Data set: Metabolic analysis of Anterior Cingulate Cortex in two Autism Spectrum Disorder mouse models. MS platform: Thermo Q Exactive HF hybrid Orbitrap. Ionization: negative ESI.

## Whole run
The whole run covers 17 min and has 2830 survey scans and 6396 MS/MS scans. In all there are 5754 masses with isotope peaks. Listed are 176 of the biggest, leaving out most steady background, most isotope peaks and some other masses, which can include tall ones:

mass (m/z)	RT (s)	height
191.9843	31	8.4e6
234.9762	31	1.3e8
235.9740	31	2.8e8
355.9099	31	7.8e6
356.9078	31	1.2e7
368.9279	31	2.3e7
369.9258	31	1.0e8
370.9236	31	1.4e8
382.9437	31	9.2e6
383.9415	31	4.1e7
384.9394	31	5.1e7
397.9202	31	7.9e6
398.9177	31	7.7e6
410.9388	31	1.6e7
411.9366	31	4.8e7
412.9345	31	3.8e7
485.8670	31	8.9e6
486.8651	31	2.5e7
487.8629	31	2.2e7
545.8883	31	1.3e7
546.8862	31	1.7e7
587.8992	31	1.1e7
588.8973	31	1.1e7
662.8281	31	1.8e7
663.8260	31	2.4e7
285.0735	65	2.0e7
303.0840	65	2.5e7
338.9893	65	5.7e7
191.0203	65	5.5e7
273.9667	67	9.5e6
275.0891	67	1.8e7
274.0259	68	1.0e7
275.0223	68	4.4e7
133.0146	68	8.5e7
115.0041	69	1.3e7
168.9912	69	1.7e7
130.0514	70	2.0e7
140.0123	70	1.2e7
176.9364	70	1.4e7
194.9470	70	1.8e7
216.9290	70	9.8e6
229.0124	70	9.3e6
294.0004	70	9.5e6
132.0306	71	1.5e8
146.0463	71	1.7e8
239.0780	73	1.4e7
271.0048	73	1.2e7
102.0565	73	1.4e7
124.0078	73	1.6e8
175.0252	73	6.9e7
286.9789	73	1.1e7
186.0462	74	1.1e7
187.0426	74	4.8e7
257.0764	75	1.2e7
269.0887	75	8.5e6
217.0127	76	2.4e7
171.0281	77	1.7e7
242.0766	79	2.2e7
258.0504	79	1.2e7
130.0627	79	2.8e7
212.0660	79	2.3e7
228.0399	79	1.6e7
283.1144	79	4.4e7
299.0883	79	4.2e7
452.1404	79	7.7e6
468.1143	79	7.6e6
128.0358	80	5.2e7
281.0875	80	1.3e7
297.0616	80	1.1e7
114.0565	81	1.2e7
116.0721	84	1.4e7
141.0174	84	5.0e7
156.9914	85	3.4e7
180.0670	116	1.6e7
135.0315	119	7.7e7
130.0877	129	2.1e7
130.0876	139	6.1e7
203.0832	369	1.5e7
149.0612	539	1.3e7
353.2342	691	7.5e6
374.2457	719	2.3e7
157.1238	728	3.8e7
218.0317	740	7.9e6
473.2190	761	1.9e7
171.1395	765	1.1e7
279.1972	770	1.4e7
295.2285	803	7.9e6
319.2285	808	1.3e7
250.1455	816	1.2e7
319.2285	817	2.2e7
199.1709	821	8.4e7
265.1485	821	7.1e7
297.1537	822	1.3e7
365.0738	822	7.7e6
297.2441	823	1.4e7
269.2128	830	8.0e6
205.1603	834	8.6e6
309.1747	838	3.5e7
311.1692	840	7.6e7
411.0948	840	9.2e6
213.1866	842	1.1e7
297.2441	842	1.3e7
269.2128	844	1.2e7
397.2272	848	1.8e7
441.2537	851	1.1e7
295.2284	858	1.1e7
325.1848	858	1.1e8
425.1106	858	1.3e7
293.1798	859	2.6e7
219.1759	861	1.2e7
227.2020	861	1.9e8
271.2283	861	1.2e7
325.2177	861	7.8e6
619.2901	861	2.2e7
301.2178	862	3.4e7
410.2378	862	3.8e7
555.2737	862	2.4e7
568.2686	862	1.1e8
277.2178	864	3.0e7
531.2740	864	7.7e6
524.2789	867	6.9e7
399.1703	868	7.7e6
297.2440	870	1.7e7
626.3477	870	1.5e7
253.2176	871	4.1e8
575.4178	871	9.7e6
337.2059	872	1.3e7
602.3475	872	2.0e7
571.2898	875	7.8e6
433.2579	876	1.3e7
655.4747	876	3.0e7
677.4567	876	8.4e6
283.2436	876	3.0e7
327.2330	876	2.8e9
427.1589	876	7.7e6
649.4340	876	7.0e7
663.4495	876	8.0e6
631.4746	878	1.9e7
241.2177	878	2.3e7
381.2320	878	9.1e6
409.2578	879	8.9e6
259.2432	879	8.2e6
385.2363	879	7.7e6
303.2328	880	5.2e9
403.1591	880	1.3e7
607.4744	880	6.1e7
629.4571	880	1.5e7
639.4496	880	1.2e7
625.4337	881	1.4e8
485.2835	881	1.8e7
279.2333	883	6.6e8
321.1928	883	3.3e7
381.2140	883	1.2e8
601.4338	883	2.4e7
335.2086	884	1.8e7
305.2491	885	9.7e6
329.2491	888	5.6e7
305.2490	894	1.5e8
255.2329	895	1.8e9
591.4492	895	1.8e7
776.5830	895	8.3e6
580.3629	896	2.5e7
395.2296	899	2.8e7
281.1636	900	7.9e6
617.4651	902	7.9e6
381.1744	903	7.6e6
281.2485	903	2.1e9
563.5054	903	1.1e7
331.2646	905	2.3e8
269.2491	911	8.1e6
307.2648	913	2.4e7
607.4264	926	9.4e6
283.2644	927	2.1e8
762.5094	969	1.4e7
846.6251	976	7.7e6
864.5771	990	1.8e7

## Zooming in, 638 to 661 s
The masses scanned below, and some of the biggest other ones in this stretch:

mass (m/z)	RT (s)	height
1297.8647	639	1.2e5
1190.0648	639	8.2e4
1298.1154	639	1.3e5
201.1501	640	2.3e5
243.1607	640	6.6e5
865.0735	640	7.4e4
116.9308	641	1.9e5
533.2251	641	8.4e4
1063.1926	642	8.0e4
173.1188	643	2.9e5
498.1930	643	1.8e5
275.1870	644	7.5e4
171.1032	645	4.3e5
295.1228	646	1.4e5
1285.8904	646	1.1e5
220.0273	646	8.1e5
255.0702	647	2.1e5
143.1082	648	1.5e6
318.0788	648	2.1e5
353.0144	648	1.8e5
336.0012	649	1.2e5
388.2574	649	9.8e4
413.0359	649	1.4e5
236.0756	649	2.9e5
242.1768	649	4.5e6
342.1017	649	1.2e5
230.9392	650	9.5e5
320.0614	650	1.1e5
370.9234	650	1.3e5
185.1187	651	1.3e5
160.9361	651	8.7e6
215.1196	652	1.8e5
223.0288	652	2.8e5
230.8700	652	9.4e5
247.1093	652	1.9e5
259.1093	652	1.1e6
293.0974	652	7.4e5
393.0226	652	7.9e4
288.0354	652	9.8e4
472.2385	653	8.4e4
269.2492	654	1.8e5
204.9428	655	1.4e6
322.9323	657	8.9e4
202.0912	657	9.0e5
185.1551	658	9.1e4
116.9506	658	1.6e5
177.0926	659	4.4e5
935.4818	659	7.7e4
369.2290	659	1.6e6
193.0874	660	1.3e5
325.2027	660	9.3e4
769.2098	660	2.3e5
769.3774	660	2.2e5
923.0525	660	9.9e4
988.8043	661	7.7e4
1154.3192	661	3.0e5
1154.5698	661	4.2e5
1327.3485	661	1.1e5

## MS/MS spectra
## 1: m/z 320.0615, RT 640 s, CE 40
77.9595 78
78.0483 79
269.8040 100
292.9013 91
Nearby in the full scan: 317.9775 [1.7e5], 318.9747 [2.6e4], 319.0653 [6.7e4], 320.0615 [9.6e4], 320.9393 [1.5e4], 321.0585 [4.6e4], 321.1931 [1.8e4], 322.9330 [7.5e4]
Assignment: Reads as inorganic or metal-containing ion. (p = 0.65)

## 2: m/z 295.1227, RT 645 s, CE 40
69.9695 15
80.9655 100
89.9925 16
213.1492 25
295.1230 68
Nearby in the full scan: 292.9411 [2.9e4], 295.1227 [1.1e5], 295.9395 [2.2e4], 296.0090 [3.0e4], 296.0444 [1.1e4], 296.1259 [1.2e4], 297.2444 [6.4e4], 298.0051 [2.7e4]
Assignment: Tentative composition C12H23O6S-. (p = 0.64).
Annotated peaks:
- 295.1230 C12H23O6S- (precursor)
- 80.9655 HO3S-

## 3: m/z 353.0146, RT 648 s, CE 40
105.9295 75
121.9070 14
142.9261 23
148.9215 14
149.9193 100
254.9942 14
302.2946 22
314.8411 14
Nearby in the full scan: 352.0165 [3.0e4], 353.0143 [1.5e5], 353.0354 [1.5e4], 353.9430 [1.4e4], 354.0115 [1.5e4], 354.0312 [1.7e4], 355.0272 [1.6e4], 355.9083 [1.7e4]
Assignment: Reads as inorganic or metal-containing ion. (p = 0.65)

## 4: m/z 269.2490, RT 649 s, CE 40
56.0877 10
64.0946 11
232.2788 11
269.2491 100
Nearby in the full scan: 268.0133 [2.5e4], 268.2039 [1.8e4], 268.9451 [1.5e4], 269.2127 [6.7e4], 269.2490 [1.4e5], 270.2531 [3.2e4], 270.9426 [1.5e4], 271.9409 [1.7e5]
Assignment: Tentative composition C17H33O2-.

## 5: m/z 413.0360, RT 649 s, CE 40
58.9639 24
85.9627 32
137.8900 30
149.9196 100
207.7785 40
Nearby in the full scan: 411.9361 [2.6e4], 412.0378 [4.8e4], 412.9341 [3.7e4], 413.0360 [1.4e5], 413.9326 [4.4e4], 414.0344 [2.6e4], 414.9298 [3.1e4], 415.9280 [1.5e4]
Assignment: Reads as inorganic or metal-containing ion. (p = 0.65)

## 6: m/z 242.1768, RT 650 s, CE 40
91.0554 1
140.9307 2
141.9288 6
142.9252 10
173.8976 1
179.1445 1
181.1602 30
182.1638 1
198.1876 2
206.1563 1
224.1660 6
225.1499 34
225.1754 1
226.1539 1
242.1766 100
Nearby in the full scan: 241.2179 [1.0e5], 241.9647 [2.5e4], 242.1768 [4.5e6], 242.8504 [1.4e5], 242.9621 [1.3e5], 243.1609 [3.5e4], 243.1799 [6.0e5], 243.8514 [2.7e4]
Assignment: C13H24NO3-; most likely C13H25NO3 as [M-H]-. No structure assigned. (p = 0.96).
Possible structures for C13H25NO3 [M-H]- (probability):
- 13-amino-13-oxotridecanoic acid, NC(=O)CCCCCCCCCCCC(=O)O (in silico) (17%)
- not listed (83%)
Annotated peaks:
- 242.1766 C13H24NO3- (precursor)
- 225.1499 C13H21O3- (NH3 lost)
- 224.1660 C13H22NO2- (H2O lost)
- 198.1876 C12H24NO- (CO2 lost)
- 181.1602 C12H21O- (CH3NO2 lost)

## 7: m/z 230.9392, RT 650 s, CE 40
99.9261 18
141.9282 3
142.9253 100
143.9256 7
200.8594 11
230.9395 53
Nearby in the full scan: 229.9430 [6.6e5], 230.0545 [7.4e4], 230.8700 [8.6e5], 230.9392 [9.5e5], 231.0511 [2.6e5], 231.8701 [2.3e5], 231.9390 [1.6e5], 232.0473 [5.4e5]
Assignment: Reads as inorganic or metal-containing ion. (p = 0.80) The spectrum may be mixed.

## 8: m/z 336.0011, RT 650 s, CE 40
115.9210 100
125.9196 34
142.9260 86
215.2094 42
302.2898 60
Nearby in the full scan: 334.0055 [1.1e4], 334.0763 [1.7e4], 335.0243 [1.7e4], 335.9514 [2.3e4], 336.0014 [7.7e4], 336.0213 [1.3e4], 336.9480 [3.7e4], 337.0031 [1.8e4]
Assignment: Reads as inorganic or metal-containing ion. (p = 0.65)

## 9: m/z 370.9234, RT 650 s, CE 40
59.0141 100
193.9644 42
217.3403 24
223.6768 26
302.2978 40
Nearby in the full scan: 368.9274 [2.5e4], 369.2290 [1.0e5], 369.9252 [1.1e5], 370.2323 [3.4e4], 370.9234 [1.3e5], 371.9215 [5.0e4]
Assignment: Reads as inorganic or metal-containing ion. This scan alone may not settle the call. (p = 0.78)

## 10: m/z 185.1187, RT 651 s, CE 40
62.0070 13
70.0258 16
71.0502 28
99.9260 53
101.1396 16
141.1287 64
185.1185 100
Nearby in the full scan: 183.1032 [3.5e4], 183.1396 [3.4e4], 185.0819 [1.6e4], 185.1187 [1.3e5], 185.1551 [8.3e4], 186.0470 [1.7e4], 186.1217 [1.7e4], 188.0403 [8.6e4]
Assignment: C10H17O3-; most likely C10H18O3 as [M-H]-. No structure assigned.

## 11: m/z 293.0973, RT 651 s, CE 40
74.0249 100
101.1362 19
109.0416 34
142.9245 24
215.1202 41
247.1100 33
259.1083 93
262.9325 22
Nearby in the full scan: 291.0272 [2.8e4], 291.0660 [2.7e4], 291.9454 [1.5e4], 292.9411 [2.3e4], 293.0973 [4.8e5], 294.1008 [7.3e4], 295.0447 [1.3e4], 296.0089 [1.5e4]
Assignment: No confident formula. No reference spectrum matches.

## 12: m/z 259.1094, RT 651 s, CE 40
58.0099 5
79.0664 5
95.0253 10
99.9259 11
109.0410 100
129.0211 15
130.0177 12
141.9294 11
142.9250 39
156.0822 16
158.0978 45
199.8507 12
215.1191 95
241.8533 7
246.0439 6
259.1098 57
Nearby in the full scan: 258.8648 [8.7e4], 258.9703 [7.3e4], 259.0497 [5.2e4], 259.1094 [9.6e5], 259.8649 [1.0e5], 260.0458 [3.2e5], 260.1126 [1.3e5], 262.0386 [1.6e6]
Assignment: Losses from the precursor: CO2 to 215.1191. Tentative formulas, best first: C14H15N2O3-, score 0.96. If right, neutral C14H16N2O3, [M-H]-. Assuming C14H15N2O3-: assigned ions: 215.1191 C13H15N2O-, 158.0978 C11H12N-, 156.0822 C11H10N-, 109.0410 C5H5N2O-, 95.0253 C4H3N2O-. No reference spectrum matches.

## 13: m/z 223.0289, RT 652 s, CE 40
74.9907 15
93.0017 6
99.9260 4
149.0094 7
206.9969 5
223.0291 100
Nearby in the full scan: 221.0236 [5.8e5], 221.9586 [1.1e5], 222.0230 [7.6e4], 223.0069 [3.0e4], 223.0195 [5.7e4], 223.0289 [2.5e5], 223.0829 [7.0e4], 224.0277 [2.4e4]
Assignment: Tentative composition C7H11O6S-. This scan alone may not settle the call. (p = 0.85).
Annotated peaks:
- 223.0291 C7H11O6S- (precursor)
- 206.9969 C6H7O6S- (CH4 lost)
- 149.0094 C4H5O6- (C3H6S lost)
- 93.0017 C2H5O2S-
- 74.9907 C2H3OS-

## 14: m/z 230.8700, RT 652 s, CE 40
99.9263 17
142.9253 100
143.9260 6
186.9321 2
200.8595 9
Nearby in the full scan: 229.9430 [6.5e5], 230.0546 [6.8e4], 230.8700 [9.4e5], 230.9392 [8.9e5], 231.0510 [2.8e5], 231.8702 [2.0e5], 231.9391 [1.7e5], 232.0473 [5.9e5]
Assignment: Reads as inorganic or metal-containing ion. (p = 0.80) The spectrum may be mixed.

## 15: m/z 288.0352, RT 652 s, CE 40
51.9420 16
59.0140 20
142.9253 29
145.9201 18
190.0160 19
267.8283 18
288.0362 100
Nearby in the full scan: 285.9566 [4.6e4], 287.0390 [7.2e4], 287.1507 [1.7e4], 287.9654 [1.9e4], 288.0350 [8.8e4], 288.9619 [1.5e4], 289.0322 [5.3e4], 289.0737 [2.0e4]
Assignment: Reads as inorganic or metal-containing ion. (p = 0.65)

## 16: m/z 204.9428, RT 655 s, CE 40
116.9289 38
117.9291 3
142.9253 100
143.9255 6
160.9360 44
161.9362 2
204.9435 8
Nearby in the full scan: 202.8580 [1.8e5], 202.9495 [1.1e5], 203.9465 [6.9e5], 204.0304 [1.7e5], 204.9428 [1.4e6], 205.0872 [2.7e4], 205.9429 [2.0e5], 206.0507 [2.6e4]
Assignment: Reads as inorganic or metal-containing ion. (p = 0.80)

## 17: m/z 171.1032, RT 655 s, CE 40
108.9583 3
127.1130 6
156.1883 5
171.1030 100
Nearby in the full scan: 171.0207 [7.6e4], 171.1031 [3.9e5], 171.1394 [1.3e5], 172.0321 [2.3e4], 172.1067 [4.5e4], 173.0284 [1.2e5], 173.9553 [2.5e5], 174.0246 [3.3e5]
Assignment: Ion formula C9H15O3-; adduct and structure open.

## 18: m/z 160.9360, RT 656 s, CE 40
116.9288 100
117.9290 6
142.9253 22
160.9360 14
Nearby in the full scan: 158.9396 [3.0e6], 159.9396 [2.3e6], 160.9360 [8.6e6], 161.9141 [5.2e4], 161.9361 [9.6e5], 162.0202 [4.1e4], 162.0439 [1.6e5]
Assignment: Reads as inorganic or metal-containing ion. (p = 0.80)

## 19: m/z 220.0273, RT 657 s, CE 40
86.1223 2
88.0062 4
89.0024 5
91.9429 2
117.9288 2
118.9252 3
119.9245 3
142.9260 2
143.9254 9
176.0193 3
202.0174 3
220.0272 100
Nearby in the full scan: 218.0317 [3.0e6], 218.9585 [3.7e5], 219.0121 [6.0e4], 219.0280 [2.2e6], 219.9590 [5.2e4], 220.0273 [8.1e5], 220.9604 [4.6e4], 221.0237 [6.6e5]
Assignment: Reads as inorganic or metal-containing ion. This scan alone may not settle the call. (p = 0.78)

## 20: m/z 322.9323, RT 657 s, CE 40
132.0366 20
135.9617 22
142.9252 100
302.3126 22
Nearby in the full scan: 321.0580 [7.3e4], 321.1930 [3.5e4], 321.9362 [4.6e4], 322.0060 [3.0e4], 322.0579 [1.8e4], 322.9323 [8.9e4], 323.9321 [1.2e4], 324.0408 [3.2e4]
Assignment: Reads as inorganic or metal-containing ion. (p = 0.65)

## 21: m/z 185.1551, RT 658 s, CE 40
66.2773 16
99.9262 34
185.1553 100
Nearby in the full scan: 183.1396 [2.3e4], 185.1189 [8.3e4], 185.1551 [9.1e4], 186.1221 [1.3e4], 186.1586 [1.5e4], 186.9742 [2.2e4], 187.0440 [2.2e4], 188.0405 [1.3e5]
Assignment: Ion formula C11H21O2-; adduct and structure open. This scan alone may not settle the call.

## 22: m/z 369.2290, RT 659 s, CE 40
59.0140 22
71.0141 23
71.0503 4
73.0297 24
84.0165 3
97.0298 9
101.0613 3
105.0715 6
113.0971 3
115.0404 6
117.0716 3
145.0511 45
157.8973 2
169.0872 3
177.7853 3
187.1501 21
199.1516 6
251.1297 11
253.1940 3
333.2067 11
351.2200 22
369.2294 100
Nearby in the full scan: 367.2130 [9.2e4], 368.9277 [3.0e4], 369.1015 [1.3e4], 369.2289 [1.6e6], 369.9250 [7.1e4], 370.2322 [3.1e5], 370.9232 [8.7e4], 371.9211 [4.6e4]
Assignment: C20H33O6-; most likely C20H34O6 as [M-H]-. No structure assigned. (p = 0.98).
Annotated peaks:
- 369.2294 C20H33O6- (precursor)
- 251.1297 C14H19O4-
- 187.1501 C14H19-
- 169.0872 C9H13O3-
- 145.0511 C6H9O4-
- 117.0716 C9H9-
- 115.0404 C5H7O3-
- 113.0971 C7H13O-
- 105.0715 C8H9-
- 101.0613 C5H9O2-
- 97.0298 C5H5O2-
- 73.0297 C3H5O2-
- 71.0503 C4H7O-
- 71.0141 C3H3O2-
- 59.0140 C2H3O2-

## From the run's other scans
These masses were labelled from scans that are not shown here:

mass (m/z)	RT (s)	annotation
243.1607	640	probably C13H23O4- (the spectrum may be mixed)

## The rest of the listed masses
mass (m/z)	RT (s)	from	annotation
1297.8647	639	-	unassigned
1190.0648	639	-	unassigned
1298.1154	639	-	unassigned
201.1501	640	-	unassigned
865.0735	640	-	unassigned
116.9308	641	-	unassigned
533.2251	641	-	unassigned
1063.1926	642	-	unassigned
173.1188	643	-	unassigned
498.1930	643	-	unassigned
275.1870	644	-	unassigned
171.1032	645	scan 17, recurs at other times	probably C9H15O3- (perhaps background, or a peak's tail)
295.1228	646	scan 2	tentatively C12H23O6S-
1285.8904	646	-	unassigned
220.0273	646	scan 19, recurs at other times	probably an inorganic or metal-containing ion (perhaps background, or a peak's tail)
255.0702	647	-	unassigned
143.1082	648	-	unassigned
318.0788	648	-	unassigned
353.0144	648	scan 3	probably an inorganic or metal-containing ion
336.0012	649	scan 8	probably an inorganic or metal-containing ion
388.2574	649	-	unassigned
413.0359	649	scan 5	probably an inorganic or metal-containing ion
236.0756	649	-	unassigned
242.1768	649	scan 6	probably C13H25NO3 [M-H]-
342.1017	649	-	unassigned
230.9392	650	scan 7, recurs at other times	probably an inorganic or metal-containing ion (perhaps background, or a peak's tail)
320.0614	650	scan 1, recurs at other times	probably an inorganic or metal-containing ion (perhaps background, or a peak's tail)
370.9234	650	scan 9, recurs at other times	probably an inorganic or metal-containing ion (perhaps background, or a peak's tail)
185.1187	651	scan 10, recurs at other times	probably C10H18O3 [M-H]- (perhaps background, or a peak's tail)
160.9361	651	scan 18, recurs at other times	probably an inorganic or metal-containing ion (perhaps background, or a peak's tail)
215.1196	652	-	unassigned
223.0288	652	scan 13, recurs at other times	tentatively C7H11O6S- (perhaps background, or a peak's tail)
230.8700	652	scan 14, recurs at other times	probably an inorganic or metal-containing ion (perhaps background, or a peak's tail)
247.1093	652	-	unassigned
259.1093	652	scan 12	unassigned
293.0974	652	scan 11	unassigned
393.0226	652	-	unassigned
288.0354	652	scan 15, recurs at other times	probably an inorganic or metal-containing ion (perhaps background, or a peak's tail)
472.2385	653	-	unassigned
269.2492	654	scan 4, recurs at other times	tentatively C17H33O2- (perhaps background, or a peak's tail)
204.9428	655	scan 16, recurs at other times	probably an inorganic or metal-containing ion (perhaps background, or a peak's tail)
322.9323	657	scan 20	probably an inorganic or metal-containing ion
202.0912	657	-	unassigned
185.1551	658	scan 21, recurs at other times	probably C11H21O2- (perhaps background, or a peak's tail)
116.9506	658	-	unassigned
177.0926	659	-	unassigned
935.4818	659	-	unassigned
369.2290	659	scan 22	probably C20H34O6 [M-H]-
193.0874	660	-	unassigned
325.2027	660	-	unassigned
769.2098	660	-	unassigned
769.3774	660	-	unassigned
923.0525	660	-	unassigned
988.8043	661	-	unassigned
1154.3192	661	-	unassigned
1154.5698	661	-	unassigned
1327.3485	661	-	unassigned